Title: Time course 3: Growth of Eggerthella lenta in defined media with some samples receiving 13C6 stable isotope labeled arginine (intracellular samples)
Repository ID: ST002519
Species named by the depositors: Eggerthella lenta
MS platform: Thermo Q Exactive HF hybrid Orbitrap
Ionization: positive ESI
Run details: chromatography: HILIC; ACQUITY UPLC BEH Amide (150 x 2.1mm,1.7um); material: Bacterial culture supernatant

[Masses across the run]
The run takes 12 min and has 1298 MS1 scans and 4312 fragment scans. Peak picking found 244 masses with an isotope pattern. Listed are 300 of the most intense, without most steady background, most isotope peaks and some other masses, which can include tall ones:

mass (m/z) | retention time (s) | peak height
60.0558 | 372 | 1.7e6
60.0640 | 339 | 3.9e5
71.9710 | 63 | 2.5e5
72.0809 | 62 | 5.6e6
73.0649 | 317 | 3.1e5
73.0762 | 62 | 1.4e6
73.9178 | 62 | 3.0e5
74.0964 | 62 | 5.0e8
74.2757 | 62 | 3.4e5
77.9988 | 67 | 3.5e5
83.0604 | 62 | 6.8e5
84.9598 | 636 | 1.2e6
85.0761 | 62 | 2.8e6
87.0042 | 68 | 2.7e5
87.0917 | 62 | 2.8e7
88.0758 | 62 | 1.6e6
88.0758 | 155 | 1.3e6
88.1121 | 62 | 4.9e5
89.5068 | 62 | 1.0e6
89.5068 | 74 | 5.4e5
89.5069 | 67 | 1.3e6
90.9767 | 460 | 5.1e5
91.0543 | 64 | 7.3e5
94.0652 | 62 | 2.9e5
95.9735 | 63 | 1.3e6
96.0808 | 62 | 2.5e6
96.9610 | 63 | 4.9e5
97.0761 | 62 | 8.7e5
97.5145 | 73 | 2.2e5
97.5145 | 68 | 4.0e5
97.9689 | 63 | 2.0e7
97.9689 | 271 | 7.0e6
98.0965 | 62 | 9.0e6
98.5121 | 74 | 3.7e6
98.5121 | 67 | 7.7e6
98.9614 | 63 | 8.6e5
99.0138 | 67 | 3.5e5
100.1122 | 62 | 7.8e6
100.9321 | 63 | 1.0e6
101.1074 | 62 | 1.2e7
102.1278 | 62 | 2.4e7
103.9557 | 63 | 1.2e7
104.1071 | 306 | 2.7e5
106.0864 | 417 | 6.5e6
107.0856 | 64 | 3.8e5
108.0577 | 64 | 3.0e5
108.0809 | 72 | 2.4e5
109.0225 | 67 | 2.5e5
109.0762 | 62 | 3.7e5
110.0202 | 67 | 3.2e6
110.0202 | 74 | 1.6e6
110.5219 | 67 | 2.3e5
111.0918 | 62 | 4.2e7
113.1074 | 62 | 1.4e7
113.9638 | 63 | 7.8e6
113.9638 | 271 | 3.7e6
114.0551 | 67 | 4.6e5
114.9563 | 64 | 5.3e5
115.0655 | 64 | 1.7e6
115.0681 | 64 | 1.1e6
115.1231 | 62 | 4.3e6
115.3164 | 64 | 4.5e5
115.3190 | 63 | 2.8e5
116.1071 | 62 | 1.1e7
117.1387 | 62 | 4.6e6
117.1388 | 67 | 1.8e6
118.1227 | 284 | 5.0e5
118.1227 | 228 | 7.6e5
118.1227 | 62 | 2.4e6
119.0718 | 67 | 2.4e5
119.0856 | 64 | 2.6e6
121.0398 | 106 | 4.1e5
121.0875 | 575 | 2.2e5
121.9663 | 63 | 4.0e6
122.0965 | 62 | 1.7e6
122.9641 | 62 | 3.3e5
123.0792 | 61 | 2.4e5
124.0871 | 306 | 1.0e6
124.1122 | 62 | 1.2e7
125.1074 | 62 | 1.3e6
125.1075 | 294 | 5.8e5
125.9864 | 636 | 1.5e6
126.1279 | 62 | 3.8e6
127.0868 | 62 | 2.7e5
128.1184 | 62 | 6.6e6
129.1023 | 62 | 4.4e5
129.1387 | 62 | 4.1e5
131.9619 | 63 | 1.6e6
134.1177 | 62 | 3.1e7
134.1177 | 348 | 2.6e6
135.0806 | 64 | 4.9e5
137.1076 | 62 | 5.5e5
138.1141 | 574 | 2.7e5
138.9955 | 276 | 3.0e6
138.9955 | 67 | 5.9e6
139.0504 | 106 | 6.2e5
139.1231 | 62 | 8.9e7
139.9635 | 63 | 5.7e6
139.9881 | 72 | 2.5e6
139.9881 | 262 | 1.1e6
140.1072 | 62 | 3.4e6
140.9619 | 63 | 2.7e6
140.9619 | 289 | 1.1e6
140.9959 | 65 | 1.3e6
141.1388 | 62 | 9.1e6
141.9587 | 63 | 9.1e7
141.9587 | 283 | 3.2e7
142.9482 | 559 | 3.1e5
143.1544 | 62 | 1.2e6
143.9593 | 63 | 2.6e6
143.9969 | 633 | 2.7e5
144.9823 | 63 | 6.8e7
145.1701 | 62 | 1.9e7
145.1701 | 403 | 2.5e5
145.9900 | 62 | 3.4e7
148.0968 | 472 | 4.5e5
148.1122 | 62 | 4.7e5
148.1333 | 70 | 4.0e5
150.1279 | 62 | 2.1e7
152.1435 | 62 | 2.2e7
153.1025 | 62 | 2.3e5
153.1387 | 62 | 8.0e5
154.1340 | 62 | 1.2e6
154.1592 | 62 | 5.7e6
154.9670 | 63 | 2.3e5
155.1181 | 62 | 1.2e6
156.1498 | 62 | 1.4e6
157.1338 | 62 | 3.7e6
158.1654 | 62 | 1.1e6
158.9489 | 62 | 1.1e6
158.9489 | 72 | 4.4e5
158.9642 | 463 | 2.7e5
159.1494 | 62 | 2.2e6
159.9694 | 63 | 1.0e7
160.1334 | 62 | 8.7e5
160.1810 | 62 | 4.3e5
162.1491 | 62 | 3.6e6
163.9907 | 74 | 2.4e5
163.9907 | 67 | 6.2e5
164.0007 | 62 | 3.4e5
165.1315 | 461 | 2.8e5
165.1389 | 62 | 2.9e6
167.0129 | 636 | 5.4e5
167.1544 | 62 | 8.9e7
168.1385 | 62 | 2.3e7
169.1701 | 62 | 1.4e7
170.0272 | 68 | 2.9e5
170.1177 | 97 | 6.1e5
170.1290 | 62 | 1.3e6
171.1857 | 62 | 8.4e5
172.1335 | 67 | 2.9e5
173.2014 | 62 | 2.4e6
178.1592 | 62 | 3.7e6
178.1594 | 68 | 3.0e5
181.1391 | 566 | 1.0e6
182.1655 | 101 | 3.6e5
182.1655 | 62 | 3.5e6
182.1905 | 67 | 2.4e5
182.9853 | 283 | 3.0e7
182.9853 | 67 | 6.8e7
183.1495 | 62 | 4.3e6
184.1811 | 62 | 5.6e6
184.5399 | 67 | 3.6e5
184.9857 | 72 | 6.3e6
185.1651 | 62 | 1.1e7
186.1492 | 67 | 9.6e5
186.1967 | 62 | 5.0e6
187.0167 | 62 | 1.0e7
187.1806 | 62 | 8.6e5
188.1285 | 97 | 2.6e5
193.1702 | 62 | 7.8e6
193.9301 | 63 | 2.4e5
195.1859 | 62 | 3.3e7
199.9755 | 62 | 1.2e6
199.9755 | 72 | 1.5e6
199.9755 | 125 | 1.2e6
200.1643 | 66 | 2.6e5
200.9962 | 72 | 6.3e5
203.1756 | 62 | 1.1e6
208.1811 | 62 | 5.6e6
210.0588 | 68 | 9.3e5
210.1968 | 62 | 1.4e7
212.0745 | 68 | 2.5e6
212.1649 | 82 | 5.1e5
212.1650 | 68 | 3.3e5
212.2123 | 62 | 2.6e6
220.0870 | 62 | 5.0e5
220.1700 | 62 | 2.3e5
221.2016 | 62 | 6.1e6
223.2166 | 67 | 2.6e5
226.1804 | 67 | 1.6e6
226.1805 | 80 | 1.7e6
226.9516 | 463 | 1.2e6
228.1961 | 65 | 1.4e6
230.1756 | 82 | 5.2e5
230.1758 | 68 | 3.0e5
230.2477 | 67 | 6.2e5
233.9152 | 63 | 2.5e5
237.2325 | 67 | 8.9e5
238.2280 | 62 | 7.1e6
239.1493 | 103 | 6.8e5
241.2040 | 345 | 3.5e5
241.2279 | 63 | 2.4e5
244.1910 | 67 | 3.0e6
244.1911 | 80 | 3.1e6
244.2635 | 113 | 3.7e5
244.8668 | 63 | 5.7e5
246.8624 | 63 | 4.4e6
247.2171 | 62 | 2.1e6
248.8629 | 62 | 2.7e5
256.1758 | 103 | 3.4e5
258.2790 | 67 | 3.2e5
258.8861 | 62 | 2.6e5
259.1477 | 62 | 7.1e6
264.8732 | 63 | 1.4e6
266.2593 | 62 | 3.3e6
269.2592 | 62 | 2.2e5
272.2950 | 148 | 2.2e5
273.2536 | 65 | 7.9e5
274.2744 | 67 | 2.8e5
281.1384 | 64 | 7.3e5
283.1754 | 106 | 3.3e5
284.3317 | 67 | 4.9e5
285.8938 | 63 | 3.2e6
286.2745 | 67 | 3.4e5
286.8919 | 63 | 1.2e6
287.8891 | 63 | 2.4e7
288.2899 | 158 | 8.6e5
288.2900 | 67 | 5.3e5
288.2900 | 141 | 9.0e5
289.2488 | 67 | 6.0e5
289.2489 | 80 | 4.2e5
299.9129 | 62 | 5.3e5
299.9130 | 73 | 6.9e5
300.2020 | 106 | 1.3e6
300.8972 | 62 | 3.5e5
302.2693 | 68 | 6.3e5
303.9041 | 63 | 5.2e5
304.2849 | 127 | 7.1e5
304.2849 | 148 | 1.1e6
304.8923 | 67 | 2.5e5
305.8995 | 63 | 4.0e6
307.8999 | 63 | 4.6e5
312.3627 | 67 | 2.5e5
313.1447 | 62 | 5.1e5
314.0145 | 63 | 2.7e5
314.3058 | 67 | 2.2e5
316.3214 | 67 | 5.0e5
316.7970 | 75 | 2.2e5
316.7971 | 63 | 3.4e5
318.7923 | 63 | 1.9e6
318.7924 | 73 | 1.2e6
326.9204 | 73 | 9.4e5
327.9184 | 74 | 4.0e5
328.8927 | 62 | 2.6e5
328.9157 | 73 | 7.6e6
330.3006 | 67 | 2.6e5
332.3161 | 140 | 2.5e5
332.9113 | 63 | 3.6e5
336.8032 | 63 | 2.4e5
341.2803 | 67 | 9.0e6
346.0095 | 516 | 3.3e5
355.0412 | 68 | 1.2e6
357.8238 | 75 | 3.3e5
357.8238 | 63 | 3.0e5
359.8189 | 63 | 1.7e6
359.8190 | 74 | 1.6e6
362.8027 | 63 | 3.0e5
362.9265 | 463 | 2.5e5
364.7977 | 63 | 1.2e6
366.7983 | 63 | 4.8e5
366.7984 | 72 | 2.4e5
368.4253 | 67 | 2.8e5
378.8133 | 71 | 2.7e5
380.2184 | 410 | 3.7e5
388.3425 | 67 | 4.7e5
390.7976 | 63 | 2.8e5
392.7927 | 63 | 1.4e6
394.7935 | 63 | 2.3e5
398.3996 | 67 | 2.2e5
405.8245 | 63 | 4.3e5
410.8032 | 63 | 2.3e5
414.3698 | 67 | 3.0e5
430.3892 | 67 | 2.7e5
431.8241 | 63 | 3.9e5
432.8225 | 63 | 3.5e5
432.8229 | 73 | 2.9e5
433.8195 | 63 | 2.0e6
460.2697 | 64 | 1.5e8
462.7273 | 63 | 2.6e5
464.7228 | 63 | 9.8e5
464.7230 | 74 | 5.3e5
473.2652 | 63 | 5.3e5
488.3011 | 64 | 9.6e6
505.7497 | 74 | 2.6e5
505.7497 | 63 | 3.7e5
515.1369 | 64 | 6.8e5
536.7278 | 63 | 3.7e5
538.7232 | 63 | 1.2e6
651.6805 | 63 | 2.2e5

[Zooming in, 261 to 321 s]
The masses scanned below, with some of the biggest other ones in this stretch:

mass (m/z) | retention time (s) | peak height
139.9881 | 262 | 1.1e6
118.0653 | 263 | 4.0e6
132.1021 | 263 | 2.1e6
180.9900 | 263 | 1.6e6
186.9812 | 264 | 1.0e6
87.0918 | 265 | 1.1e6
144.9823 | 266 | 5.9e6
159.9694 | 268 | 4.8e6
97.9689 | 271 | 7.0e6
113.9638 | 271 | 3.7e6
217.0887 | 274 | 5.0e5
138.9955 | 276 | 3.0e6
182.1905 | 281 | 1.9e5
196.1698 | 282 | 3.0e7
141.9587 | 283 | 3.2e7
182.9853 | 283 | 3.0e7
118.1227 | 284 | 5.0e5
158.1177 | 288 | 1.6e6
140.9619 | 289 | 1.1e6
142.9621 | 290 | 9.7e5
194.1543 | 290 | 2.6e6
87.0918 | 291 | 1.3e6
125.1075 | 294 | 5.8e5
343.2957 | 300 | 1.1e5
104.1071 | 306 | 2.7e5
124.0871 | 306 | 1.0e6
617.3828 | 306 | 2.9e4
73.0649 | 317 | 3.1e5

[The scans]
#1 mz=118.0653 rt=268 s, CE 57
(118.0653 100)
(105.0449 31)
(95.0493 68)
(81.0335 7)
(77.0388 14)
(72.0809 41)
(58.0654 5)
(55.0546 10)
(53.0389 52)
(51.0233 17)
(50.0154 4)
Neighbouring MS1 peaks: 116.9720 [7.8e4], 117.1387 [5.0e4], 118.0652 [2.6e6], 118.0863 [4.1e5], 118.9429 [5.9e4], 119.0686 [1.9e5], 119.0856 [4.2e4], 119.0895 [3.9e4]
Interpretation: The ion is C8H8N+.

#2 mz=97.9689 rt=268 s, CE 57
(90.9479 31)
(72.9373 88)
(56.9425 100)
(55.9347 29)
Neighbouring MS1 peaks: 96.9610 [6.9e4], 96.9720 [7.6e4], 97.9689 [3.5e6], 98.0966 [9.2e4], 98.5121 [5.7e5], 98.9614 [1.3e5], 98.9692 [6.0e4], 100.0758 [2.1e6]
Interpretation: Likely inorganic or metal-containing ion.

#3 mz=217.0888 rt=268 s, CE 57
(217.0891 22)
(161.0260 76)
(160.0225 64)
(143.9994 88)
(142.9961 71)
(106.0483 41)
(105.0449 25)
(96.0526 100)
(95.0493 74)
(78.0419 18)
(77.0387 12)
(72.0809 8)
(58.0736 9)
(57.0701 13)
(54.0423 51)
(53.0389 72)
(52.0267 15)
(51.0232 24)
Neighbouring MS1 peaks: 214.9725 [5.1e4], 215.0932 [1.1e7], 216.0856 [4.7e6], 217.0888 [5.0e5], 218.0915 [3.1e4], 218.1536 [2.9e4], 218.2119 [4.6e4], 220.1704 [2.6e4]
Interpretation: Probably not a sample metabolite as such: magnesium adduct ion, MgC4H16N3O4Na+.

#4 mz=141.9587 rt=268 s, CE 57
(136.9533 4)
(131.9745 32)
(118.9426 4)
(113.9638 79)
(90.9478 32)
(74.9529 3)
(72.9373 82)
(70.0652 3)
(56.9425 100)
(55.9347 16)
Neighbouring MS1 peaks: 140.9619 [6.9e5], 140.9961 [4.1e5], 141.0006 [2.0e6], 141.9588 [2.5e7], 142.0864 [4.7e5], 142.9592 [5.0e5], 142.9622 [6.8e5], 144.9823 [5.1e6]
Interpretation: Likely inorganic or metal-containing ion.

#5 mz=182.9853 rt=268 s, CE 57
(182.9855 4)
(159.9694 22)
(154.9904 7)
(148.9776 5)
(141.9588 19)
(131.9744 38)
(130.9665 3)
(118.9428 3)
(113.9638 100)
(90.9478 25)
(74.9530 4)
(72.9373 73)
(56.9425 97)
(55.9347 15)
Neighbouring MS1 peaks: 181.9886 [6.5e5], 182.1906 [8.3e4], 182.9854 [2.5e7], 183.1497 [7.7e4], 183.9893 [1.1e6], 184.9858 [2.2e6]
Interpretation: Likely inorganic or metal-containing ion.

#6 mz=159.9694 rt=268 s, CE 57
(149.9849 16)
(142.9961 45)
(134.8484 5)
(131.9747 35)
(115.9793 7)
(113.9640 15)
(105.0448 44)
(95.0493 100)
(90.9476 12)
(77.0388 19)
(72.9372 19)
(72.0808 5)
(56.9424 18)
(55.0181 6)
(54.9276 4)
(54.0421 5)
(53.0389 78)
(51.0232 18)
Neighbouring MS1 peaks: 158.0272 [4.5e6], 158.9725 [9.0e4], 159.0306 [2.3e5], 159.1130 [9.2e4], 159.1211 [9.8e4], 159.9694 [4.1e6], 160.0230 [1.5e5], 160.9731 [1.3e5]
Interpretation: Precursor loses CO to 131.9747, CH2O2 to 113.9640.

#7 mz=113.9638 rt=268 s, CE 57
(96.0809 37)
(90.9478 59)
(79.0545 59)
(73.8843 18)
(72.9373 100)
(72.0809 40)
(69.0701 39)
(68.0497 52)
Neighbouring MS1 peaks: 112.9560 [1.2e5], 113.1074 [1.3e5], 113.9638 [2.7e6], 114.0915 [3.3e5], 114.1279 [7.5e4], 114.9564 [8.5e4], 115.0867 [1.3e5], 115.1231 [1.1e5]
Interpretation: Probably not a sample metabolite as such: iron adduct ion, FeC2H4NO+.

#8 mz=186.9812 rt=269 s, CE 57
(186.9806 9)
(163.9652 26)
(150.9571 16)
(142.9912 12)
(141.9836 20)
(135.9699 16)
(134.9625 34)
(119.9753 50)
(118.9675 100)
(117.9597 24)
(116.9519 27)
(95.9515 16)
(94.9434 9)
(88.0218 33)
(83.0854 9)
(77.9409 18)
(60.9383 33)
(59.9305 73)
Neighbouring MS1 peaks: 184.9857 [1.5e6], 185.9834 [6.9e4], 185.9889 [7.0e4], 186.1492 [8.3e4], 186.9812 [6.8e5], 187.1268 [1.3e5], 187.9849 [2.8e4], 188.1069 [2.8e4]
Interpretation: Likely inorganic or metal-containing ion.

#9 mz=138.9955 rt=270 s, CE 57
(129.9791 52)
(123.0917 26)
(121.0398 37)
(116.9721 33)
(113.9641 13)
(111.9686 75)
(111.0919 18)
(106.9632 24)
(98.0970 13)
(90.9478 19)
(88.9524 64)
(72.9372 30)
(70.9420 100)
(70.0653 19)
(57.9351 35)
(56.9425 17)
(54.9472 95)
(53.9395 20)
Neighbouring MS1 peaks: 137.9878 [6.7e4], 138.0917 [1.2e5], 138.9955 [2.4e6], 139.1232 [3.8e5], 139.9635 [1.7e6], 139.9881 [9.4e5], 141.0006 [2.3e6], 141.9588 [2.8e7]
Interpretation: Likely inorganic or metal-containing ion.

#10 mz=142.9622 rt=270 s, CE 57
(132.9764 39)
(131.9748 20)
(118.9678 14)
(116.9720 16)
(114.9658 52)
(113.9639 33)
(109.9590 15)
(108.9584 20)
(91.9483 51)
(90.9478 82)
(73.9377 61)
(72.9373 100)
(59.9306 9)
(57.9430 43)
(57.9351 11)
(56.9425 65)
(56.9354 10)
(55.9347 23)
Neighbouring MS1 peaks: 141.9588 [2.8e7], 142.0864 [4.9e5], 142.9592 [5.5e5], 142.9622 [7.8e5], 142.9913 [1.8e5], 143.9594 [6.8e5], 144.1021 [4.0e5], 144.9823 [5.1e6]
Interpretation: Likely inorganic or metal-containing ion. The spectrum may be mixed.

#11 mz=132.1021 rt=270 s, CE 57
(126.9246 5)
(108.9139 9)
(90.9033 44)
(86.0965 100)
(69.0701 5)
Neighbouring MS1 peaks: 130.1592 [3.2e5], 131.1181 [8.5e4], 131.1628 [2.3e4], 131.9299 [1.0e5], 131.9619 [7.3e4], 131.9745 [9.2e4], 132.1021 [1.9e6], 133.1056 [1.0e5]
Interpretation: Tentatively Leucine, CC(C)CC(N)C(=O)O or a related isomer (C6H13NO2, [M+H]+).
Peaks: 69.0701: C5H9+ loss of CH5NO2 | 86.0965: C5H12N+ loss of CH2O2

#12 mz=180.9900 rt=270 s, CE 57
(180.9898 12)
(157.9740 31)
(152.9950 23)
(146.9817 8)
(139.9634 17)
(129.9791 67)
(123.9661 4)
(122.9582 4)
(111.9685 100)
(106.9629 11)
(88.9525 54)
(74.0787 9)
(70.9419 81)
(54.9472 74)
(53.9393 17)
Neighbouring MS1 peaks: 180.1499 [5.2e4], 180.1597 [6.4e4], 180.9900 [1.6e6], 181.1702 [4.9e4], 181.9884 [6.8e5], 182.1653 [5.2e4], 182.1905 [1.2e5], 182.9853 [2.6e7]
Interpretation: Likely inorganic or metal-containing ion.

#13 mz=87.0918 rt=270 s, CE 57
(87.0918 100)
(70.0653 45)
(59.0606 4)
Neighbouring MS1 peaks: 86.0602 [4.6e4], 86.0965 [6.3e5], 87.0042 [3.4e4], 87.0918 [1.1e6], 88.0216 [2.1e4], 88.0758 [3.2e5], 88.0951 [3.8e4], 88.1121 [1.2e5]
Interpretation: C4H11N2+; most likely C4H10N2 as [M+H]+. No structure assigned.
Peaks: 59.0606: C2H7N2+ loss of C2H4 | 70.0653: C4H8N+ loss of NH3 | 87.0918: C4H11N2+ precursor

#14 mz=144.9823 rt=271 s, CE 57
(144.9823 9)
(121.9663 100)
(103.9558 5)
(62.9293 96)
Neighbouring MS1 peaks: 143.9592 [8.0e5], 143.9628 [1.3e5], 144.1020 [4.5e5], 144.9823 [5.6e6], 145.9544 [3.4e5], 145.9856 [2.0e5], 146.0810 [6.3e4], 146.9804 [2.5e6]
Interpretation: Likely inorganic or metal-containing ion.

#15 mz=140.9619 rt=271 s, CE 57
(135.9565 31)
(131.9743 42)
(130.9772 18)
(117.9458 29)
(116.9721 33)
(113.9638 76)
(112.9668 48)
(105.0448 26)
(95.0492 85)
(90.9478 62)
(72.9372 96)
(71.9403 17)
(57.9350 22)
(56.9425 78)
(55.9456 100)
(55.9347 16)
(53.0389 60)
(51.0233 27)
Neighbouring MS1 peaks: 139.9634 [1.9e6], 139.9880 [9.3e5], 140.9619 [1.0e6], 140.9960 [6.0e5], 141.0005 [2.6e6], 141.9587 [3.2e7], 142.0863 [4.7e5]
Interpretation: Likely inorganic or metal-containing ion. The spectrum may be mixed.

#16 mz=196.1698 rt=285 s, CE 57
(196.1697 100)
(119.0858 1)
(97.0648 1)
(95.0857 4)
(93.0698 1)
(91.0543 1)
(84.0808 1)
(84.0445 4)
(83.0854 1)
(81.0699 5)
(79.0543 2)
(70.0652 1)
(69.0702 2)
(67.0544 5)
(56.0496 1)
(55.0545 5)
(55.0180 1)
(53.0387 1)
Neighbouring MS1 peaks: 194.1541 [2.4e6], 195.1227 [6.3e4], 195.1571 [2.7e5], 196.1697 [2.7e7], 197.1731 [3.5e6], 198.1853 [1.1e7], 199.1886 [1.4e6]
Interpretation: C12H22NO+; most likely C12H21NO as [M+H]+. No structure assigned.
Structure candidates for C12H21NO [M+H]+, most likely first: 5-[(E)-oct-1-enyl]pyrrolidin-2-one, CCCCCCC=CC1CCC(=O)N1, p=16% | not listed, p=84%
Peaks: 53.0387: C4H5+ | 55.0180: C3H3O+ | 55.0545: C4H7+ | 56.0496: C3H6N+ | 67.0544: C5H7+ | 69.0702: C5H9+ | 70.0652: C4H8N+ | 79.0543: C6H7+ | 81.0699: C6H9+ | 83.0854: C6H11+ | 84.0445: C4H6NO+ | 84.0808: C5H10N+ | 91.0543: C7H7+ | 93.0698: C7H9+ | 95.0857: C7H11+ | 97.0648: C6H9O+ loss of C6H13N | 119.0858: C9H11+ | 196.1697: C12H22NO+ precursor

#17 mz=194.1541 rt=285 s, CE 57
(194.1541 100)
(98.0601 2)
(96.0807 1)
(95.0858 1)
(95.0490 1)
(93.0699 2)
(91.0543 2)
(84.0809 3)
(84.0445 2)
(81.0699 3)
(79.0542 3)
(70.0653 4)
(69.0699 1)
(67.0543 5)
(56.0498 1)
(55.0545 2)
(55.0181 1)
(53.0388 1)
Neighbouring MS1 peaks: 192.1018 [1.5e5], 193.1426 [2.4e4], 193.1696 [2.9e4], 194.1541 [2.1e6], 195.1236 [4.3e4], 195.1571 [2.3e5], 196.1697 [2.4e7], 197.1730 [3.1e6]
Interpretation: C12H20NO+; most likely C12H19NO as [M+H]+. No structure assigned.
Structure candidates for C12H19NO [M+H]+, most likely first: 1-azatricyclo[7.3.1.05,13]tridecan-2-one, O=C1CCC2CCCC3CCCN1C32, p=15% | 4-methyl-9-azatricyclo[7.3.0.03,5]dodecan-8-one, CC1C2CCC(=O)N3CCCC3CC12, p=6% | C=CCC1CCCC(=O)N2CCCC12, p=5% | not listed, p=74%
Peaks: 53.0388: C4H5+ | 55.0181: C3H3O+ | 55.0545: C4H7+ | 56.0498: C3H6N+ | 67.0543: C5H7+ | 69.0699: C5H9+ | 70.0653: C4H8N+ | 79.0542: C6H7+ | 81.0699: C6H9+ | 84.0445: C4H6NO+ | 84.0809: C5H10N+ | 91.0543: C7H7+ | 93.0699: C7H9+ | 95.0490: C6H7O+ loss of C6H13N | 95.0858: C7H11+ loss of C5H9NO | 96.0807: C6H10N+ loss of C6H10O | 98.0601: C5H8NO+ loss of C7H12 | 194.1541: C12H20NO+ precursor

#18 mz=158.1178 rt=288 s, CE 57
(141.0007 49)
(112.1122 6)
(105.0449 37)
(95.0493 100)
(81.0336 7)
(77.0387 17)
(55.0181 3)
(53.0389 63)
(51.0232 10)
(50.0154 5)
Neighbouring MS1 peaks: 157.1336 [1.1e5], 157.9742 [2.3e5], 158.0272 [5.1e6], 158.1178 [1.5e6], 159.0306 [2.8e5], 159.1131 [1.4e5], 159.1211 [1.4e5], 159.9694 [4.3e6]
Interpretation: The ion is C8H16NO2+.
Peaks: 51.0232: C4H3+ | 53.0389: C4H5+ | 77.0387: C6H5+ | 81.0336: C5H5O+ | 95.0493: C6H7O+ | 112.1122: C7H14N+ loss of CH2O2

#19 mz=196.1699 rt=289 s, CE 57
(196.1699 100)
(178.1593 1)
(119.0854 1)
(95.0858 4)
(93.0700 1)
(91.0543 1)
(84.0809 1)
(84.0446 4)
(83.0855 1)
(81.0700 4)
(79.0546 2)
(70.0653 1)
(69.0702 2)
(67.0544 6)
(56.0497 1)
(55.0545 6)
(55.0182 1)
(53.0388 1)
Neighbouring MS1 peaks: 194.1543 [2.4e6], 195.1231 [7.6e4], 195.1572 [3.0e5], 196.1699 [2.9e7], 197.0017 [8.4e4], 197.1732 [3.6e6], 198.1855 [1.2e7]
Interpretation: C12H22NO+; most likely C12H21NO as [M+H]+. No structure assigned.
Structure candidates for C12H21NO [M+H]+, most likely first: 5-[(E)-oct-1-enyl]pyrrolidin-2-one, CCCCCCC=CC1CCC(=O)N1, p=16% | not listed, p=84%
Peaks: 53.0388: C4H5+ | 55.0182: C3H3O+ | 55.0545: C4H7+ | 56.0497: C3H6N+ | 67.0544: C5H7+ | 69.0702: C5H9+ | 70.0653: C4H8N+ | 79.0546: C6H7+ | 81.0700: C6H9+ | 83.0855: C6H11+ | 84.0446: C4H6NO+ | 84.0809: C5H10N+ | 91.0543: C7H7+ | 93.0700: C7H9+ | 95.0858: C7H11+ | 119.0854: C9H11+ | 178.1593: C12H20N+ loss of H2O | 196.1699: C12H22NO+ precursor

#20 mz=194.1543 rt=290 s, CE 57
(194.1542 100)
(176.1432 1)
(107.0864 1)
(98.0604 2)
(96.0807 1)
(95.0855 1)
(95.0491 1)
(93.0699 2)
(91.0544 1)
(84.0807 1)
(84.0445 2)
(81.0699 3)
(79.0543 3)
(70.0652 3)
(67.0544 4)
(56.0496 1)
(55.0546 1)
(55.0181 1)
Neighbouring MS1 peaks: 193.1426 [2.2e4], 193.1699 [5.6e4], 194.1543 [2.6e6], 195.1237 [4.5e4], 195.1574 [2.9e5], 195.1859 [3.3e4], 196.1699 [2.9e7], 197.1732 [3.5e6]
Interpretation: C12H20NO+; most likely C12H19NO as [M+H]+. No structure assigned.
Structure candidates for C12H19NO [M+H]+, most likely first: 1-azatricyclo[7.3.1.05,13]tridecan-2-one, O=C1CCC2CCCC3CCCN1C32, p=15% | 4-methyl-9-azatricyclo[7.3.0.03,5]dodecan-8-one, CC1C2CCC(=O)N3CCCC3CC12, p=6% | C=CCC1CCCC(=O)N2CCCC12, p=5% | not listed, p=74%
Peaks: 55.0181: C3H3O+ | 55.0546: C4H7+ | 56.0496: C3H6N+ | 67.0544: C5H7+ | 70.0652: C4H8N+ | 79.0543: C6H7+ | 81.0699: C6H9+ | 84.0445: C4H6NO+ | 84.0807: C5H10N+ | 91.0544: C7H7+ | 93.0699: C7H9+ | 95.0491: C6H7O+ loss of C6H13N | 95.0855: C7H11+ loss of C5H9NO | 96.0807: C6H10N+ loss of C6H10O | 98.0604: C5H8NO+ loss of C7H12 | 107.0864: C8H11+ loss of C4H9NO | 176.1432: C12H18N+ loss of H2O | 194.1542: C12H20NO+ precursor

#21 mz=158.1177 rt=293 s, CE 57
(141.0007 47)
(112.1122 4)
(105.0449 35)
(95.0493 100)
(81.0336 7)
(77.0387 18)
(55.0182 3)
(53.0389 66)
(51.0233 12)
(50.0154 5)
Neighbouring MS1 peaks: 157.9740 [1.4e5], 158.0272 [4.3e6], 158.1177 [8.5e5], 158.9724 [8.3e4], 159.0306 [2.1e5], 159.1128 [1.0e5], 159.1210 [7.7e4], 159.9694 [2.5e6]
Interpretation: The ion is C8H16NO2+.
Peaks: 51.0233: C4H3+ | 53.0389: C4H5+ | 77.0387: C6H5+ | 81.0336: C5H5O+ | 95.0493: C6H7O+

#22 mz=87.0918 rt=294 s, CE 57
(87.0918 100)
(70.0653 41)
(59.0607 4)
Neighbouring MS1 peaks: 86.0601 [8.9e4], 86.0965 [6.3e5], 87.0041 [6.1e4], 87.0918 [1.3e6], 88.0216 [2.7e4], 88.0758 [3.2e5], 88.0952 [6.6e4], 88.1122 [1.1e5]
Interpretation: The ion is C4H11N2+.
Peaks: 59.0607: C2H7N2+ loss of C2H4 | 70.0653: C4H8N+ loss of NH3 | 87.0918: C4H11N2+ precursor

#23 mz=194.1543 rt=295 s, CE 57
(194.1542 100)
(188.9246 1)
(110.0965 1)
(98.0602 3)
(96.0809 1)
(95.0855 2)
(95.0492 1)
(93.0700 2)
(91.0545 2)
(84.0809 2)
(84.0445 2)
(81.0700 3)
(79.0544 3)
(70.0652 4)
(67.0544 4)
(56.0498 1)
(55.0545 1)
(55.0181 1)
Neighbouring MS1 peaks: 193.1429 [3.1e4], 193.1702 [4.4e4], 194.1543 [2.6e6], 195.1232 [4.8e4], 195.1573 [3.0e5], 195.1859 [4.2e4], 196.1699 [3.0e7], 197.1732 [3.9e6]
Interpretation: C12H20NO+; most likely C12H19NO as [M+H]+. No structure assigned.
Structure candidates for C12H19NO [M+H]+, most likely first: 1-azatricyclo[7.3.1.05,13]tridecan-2-one, O=C1CCC2CCCC3CCCN1C32, p=15% | 4-methyl-9-azatricyclo[7.3.0.03,5]dodecan-8-one, CC1C2CCC(=O)N3CCCC3CC12, p=6% | C=CCC1CCCC(=O)N2CCCC12, p=5% | not listed, p=74%
Peaks: 55.0181: C3H3O+ | 55.0545: C4H7+ | 56.0498: C3H6N+ | 67.0544: C5H7+ | 70.0652: C4H8N+ | 79.0544: C6H7+ | 81.0700: C6H9+ | 84.0445: C4H6NO+ | 84.0809: C5H10N+ | 91.0545: C7H7+ | 93.0700: C7H9+ | 95.0492: C6H7O+ loss of C6H13N | 95.0855: C7H11+ loss of C5H9NO | 96.0809: C6H10N+ loss of C6H10O | 98.0602: C5H8NO+ loss of C7H12 | 110.0965: C7H12N+ loss of C5H8O | 194.1542: C12H20NO+ precursor

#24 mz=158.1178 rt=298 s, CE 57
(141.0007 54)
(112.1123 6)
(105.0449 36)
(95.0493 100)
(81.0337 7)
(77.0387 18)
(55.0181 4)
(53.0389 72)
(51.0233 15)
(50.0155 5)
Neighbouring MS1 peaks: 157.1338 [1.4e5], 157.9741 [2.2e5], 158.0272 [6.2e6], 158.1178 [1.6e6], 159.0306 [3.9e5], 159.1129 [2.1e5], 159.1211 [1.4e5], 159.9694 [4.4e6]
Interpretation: The ion is C8H16NO2+.
Peaks: 51.0233: C4H3+ | 53.0389: C4H5+ | 77.0387: C6H5+ | 81.0337: C5H5O+ | 95.0493: C6H7O+ | 112.1123: C7H14N+ loss of CH2O2

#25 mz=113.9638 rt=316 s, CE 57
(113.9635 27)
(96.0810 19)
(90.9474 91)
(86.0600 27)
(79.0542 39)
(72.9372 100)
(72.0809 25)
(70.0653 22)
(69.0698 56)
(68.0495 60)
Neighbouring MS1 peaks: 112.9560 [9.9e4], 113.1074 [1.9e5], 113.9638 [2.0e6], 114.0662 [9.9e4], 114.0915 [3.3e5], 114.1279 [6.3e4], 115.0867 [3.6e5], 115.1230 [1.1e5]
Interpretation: Probably not a sample metabolite as such: iron adduct ion, FeC2H4NO+.

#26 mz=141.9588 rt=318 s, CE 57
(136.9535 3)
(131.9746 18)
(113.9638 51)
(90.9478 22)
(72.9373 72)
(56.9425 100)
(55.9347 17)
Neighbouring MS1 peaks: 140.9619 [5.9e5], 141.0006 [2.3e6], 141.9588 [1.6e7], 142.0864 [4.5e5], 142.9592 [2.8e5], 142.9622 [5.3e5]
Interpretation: Likely inorganic or metal-containing ion.

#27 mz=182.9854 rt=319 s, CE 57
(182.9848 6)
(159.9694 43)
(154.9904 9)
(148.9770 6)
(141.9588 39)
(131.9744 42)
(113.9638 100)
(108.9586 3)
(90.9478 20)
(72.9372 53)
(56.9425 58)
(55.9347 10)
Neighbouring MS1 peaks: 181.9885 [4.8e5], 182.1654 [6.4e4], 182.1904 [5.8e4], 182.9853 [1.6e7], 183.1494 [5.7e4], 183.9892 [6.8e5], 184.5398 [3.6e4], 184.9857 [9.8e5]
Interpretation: Likely inorganic or metal-containing ion.

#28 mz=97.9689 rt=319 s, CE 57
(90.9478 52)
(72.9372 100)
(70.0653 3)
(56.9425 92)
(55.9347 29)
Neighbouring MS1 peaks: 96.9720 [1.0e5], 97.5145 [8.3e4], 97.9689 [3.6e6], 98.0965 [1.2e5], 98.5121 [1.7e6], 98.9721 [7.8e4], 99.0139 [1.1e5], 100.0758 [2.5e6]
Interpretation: Likely inorganic or metal-containing ion.

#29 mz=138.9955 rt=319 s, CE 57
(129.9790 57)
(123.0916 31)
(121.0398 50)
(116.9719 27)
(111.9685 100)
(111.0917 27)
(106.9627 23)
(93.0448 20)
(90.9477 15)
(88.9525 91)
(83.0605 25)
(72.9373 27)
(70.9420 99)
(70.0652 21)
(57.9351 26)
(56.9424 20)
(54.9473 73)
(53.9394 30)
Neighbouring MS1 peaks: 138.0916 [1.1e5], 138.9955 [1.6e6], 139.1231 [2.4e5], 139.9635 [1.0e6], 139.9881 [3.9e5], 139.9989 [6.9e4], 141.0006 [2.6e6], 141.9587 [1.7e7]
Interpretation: Likely inorganic or metal-containing ion.

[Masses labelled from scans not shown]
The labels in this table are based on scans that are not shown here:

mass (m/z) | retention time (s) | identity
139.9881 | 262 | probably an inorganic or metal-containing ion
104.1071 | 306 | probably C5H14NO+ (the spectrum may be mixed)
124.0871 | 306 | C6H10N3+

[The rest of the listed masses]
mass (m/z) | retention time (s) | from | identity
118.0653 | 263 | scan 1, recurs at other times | probably C8H8N+ (perhaps background, or a peak's tail)
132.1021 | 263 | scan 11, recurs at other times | tentatively Leucine or an isomer, C6H13NO2 [M+H]+ (perhaps background, or a peak's tail)
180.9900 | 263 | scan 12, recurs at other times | probably an inorganic or metal-containing ion (perhaps background, or a peak's tail)
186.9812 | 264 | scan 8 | probably an inorganic or metal-containing ion
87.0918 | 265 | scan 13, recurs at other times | probably C4H10N2 [M+H]+ (perhaps background, or a peak's tail)
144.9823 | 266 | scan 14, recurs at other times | probably an inorganic or metal-containing ion (perhaps background, or a peak's tail)
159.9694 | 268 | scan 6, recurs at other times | unknown (perhaps background, or a peak's tail)
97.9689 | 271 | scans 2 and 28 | probably an inorganic or metal-containing ion
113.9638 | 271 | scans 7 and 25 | probably an iron adduct ion
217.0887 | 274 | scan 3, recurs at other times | probably a magnesium adduct ion (perhaps background, or a peak's tail)
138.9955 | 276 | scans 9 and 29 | probably an inorganic or metal-containing ion
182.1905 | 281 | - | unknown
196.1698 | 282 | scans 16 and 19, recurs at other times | probably C12H21NO [M+H]+ (perhaps background, or a peak's tail)
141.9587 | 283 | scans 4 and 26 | probably an inorganic or metal-containing ion
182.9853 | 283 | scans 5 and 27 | probably an inorganic or metal-containing ion
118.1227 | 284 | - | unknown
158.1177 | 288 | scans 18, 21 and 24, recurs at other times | C8H16NO2+ (perhaps background, or a peak's tail)
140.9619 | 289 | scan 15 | probably an inorganic or metal-containing ion
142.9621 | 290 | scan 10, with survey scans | probably an isotope peak of 141.9587
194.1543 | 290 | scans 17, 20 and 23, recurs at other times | probably C12H19NO [M+H]+ (perhaps background, or a peak's tail)
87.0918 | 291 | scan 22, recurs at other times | C4H11N2+ (perhaps background, or a peak's tail)
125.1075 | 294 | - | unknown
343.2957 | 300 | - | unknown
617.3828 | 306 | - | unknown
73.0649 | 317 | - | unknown